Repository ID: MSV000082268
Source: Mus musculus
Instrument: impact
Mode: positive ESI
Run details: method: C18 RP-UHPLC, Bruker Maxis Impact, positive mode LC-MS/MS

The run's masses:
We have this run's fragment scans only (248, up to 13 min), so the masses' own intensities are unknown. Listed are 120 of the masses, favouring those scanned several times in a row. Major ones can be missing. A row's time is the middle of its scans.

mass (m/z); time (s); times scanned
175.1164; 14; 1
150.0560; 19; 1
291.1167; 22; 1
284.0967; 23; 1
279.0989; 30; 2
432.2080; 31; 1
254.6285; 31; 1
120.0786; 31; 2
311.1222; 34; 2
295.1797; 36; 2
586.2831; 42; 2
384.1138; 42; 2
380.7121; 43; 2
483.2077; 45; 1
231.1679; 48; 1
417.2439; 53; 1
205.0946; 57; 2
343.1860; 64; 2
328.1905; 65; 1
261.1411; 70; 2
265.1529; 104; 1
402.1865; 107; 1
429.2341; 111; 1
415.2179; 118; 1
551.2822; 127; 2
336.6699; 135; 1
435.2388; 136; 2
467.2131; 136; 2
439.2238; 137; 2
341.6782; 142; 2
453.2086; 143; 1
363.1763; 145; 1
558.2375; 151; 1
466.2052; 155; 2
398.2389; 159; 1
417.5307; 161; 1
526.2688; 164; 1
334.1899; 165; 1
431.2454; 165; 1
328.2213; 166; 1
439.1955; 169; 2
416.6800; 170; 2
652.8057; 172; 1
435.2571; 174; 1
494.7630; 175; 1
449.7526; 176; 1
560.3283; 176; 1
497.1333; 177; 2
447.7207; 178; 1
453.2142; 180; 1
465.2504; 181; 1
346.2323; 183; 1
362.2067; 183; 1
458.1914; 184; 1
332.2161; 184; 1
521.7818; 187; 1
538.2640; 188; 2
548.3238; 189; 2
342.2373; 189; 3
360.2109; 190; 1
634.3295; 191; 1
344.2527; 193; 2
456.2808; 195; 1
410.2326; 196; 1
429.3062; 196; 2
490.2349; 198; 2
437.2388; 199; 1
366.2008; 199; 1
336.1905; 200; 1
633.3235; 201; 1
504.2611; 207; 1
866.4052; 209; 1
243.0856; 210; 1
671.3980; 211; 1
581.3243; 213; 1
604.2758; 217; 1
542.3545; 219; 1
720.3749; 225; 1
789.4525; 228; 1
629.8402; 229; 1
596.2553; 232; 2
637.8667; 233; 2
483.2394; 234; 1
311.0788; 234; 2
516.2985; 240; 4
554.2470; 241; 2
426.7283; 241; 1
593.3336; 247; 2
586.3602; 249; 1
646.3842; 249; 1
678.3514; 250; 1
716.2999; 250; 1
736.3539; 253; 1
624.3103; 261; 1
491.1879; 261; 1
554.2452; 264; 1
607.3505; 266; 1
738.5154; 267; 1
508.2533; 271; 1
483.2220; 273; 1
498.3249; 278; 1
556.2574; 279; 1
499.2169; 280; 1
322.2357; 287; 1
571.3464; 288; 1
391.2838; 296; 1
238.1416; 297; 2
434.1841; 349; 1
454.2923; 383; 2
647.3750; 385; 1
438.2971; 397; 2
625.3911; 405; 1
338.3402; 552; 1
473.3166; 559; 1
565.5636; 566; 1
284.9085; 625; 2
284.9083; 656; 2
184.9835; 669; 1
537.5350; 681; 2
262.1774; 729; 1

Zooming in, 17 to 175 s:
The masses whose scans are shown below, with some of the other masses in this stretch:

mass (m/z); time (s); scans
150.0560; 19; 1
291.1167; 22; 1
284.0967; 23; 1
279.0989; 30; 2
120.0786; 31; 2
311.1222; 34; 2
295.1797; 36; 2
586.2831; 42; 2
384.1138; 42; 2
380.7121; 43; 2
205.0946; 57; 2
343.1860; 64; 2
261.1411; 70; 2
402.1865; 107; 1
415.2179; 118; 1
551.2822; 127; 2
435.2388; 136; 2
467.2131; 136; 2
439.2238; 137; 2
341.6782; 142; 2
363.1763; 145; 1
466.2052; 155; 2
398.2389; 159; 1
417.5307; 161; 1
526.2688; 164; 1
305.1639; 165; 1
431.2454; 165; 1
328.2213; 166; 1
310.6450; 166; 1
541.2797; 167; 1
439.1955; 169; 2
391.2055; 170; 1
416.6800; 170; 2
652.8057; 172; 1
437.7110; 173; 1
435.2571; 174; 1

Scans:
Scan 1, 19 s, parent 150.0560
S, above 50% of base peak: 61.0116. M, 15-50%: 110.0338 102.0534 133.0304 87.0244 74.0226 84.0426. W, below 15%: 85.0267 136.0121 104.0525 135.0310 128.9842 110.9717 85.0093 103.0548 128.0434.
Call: [M+H]+ of C5H11NO2S: Methionine, CSCCC(N)C(=O)O.
Peak formulas, by exact mass: m/z 61.0116 C2H5S+ (C3H7NO2 lost); m/z 74.0226 C2H4NO2+ (C3H8S lost); m/z 84.0426 C4H6NO+; m/z 85.0093 C4H5S+; m/z 85.0267 C4H5O2+; m/z 87.0244 C4H7S+ (CH5NO2 lost); m/z 102.0534 C4H8NO2+ (CH4S lost); m/z 104.0525 C4H10NS+ (CH2O2 lost); m/z 133.0304 C5H9O2S+ (NH3 lost)
Structure candidates for C5H11NO2S [M+H]+, most likely first: Methionine, CSCCC(N)C(=O)O (96%); other (4%)

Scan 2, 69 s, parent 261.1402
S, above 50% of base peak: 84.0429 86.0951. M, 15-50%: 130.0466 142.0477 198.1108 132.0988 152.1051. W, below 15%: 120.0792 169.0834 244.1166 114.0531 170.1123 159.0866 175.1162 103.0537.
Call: Likely gamma-Glutamylleucine, CC(C)CC(NC(=O)CCC(N)C(=O)O)C(=O)O or a close isomer (C11H20N2O5, [M+H]+). Likely class: Carboxylic acids and derivatives.
Peak formulas, by exact mass: m/z 84.0429 C4H6NO+ (C7H15NO4 lost); m/z 86.0951 C5H12N+ (C6H9NO5 lost); m/z 103.0537 C8H7+; m/z 114.0531 C5H8NO2+ (C6H13NO3 lost); m/z 132.0988 C6H14NO2+ (C5H7NO3 lost); m/z 142.0477 C6H8NO3+ (C5H13NO2 lost); m/z 152.1051 C9H14NO+ (C2H7NO4 lost); m/z 169.0834 C9H13O3+ (C2H8N2O2 lost); m/z 198.1108 C10H16NO3+ (CH5NO2 lost); m/z 244.1166 C11H18NO5+ (NH3 lost)
Structure candidates for C11H20N2O5 [M+H]+, most likely first: gamma-Glutamylleucine, CC(C)CC(NC(=O)CCC(N)C(=O)O)C(=O)O (47%); gamma-Glu-Ile, CCC(C)C(NC(=O)CCC(N)C(=O)O)C(=O)O (5%); CC(C)CC(NC(CCC(N)=O)C(=O)O)C(=O)O (4%); Glu-Leu, CC(C)CC(NC(=O)C(N)CCC(=O)O)C(=O)O (3%); other (41%)

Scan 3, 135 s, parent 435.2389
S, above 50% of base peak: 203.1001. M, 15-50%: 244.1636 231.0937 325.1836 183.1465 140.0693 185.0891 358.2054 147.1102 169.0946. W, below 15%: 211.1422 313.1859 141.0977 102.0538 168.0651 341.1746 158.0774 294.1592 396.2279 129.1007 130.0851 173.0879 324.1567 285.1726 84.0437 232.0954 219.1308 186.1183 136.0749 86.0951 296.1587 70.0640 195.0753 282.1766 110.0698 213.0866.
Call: Likely magnesium adduct ion: MgC15H38N3O8Na+.

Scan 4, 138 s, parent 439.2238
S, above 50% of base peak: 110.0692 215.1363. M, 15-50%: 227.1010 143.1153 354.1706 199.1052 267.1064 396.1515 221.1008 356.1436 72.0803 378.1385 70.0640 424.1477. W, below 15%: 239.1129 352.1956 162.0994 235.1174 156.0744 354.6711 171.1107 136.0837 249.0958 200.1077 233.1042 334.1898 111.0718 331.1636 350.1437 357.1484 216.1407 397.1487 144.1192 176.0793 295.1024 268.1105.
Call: Low-mass fragments fit 72.0803 C4H10N+, 70.0640 C4H8N+. Often a marker: 70.0640 (proline immonium); isomers are possible. Formula: undetermined. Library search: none.

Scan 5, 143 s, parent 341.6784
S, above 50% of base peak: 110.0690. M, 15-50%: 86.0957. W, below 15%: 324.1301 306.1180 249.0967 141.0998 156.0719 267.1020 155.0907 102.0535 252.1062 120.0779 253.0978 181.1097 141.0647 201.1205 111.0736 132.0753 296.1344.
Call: Low-mass fragments fit 102.0535 C4H8NO2+, 86.0957 C5H12N+. Often a marker: 86.0957 (leucine or isoleucine immonium); isomers are possible. Formula: undetermined. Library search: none.

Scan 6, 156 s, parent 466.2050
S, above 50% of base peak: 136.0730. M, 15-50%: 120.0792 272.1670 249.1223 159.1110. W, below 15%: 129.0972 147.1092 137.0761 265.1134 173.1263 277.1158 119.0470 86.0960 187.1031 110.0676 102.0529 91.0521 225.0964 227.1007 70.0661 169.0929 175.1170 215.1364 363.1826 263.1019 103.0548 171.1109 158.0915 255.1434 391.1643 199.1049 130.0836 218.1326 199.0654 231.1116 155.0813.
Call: Low-mass fragments fit 102.0529 C4H8NO2+, 86.0960 C5H12N+, 70.0661 C4H8N+. Formula: undetermined. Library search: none.

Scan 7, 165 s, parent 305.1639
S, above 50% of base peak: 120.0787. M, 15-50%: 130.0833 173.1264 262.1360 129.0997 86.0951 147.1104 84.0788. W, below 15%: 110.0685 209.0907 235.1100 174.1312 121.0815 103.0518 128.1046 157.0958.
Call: Low-mass fragments fit 86.0951 C5H12N+, 84.0788 C5H10N+. Often a marker: 86.0951 (leucine or isoleucine immonium), 84.0788 (lysine or pipecolate immonium); isomers are possible. Formula: undetermined. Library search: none.

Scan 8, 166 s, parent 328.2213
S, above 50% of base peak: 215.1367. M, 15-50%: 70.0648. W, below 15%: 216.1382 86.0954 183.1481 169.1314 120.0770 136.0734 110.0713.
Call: Likely formula C16H29N3O4 ([M+H]+, ion C16H30N3O4+).
Peak formulas, by exact mass: m/z 70.0648 C4H8N+; m/z 86.0954 C5H12N+; m/z 136.0734 C8H10NO+ (C8H20N2O3 lost); m/z 169.1314 C9H17N2O+ (C7H13NO3 lost); m/z 183.1481 C10H19N2O+ (C6H11NO3 lost); m/z 215.1367 C10H19N2O3+ (C6H11NO lost)
Structure candidates for C16H29N3O4 [M+H]+, most likely first: Leu-Pro-Val, CC(C)CC(N)C(=O)N1CCCC1C(=O)NC(C(=O)O)C(C)C (27%); Ile-Pro-Val, CCC(C)C(N)C(=O)N1CCCC1C(=O)NC(C(=O)O)C(C)C (23%); other (50%)

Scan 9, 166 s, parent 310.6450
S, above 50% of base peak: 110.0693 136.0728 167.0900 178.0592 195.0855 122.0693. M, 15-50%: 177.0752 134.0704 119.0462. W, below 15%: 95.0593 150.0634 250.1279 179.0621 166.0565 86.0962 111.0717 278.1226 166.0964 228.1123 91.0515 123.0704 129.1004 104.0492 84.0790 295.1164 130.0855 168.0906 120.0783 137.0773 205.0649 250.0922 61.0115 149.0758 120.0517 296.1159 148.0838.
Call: Low-mass fragments fit 86.0962 C5H12N+, 84.0790 C5H10N+. Formula: undetermined. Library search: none.

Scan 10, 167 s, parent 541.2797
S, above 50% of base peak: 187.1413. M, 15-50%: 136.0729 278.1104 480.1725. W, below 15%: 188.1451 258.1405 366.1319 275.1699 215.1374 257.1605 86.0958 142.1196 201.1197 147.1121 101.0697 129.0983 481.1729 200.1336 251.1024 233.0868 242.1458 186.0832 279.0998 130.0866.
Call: Low-mass fragments fit 101.0697 C4H9N2O+, 86.0958 C5H12N+. Formula: undetermined. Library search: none.

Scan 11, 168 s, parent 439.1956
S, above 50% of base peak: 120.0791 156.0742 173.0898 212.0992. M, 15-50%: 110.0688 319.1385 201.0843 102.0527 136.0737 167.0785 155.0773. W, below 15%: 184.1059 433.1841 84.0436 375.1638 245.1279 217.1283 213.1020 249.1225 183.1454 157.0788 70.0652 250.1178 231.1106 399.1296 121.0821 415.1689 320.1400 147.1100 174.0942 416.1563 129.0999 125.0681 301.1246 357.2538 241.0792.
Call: Low-mass fragments fit 147.1100 C6H15N2O2+, 102.0527 C4H8NO2+, 70.0652 C4H8N+. Candidate ion formulas, none certain: C23H27N4O5+ 0.12. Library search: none.

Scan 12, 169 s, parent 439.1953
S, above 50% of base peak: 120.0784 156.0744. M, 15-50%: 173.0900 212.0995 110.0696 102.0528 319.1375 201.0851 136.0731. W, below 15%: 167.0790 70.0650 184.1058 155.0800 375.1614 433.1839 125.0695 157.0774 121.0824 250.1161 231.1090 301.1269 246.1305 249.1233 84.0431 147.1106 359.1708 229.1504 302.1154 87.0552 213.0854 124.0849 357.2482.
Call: Low-mass fragments fit 102.0528 C4H8NO2+, 70.0650 C4H8N+. Candidate ion formulas, none certain: C23H27N4O5+ 0.17. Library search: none.

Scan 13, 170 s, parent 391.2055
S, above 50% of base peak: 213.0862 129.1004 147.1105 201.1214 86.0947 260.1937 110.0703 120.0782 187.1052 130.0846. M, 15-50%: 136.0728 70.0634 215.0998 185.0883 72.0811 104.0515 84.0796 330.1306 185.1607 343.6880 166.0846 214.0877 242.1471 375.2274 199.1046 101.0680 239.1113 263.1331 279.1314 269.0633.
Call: Ion formula probably C17H31N2O8+. This spectrum alone may not be enough to confirm it.
Peak formulas, by exact mass: m/z 70.0634 C4H8N+; m/z 72.0811 C4H10N+; m/z 84.0796 C5H10N+; m/z 86.0947 C5H12N+; m/z 129.1004 C6H13N2O+; m/z 130.0846 C6H12NO2+; m/z 136.0728 C8H10NO+; m/z 147.1105 C6H15N2O2+; m/z 166.0846 C9H12NO2+; m/z 185.0883 C8H13N2O3+; m/z 187.1052 C8H15N2O3+; m/z 199.1046 C9H15N2O3+ (C8H16O5 lost); m/z 201.1214 C9H17N2O3+ (C8H14O5 lost); m/z 213.0862 C9H13N2O4+ (C8H18O4 lost); m/z 215.0998 C9H15N2O4+ (C8H16O4 lost); m/z 239.1113 C9H19O7+ (C8H12N2O lost); m/z 279.1314 C14H19N2O4+

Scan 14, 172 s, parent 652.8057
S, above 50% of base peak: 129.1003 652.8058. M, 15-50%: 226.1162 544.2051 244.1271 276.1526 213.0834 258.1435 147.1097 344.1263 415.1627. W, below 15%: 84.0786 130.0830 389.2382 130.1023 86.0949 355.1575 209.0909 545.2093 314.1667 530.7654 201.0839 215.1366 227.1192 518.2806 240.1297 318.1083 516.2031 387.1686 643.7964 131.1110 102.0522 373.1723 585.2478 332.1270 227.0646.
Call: Low-mass fragments fit 147.1097 C6H15N2O2+, 86.0949 C5H12N+, 84.0786 C5H10N+. Formula: undetermined. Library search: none.

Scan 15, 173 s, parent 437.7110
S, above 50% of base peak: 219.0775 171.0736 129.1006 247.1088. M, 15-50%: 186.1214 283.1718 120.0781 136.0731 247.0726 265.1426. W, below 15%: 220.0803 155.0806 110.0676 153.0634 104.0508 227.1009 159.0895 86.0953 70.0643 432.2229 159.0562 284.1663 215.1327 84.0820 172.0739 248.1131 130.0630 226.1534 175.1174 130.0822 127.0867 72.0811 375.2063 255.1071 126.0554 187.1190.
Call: Low-mass fragments fit 127.0867 C6H11N2O+, 126.0554 C6H8NO2+, 86.0953 C5H12N+, 72.0811 C4H10N+, 70.0643 C4H8N+. Formula: undetermined. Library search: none.

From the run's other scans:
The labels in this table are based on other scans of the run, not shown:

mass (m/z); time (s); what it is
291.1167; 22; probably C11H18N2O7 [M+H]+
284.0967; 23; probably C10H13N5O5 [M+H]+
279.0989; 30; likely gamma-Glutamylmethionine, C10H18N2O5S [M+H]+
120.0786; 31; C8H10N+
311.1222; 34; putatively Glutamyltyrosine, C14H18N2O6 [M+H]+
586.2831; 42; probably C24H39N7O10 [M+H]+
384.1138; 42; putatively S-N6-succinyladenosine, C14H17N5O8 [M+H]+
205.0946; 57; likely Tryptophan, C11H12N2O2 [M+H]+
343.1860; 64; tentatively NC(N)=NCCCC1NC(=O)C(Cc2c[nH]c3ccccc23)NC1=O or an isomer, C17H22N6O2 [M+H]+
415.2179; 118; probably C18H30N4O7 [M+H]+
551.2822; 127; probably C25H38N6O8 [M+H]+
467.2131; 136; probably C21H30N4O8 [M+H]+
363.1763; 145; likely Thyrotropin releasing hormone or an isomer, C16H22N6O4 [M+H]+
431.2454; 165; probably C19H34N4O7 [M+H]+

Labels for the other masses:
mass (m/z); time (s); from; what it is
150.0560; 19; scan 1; Methionine, C5H11NO2S [M+H]+
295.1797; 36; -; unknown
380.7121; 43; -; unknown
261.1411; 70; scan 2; likely gamma-Glutamylleucine or an isomer, C11H20N2O5 [M+H]+
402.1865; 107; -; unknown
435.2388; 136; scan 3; probably a magnesium adduct ion
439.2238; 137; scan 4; unknown
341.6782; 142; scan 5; unknown
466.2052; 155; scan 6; unknown
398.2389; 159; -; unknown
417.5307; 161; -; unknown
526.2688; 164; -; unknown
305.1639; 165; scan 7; unknown
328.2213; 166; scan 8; probably C16H29N3O4 [M+H]+
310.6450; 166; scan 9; unknown
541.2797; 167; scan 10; unknown
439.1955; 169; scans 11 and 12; unknown
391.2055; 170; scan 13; tentatively C17H31N2O8+
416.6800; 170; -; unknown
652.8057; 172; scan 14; unknown
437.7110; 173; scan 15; unknown
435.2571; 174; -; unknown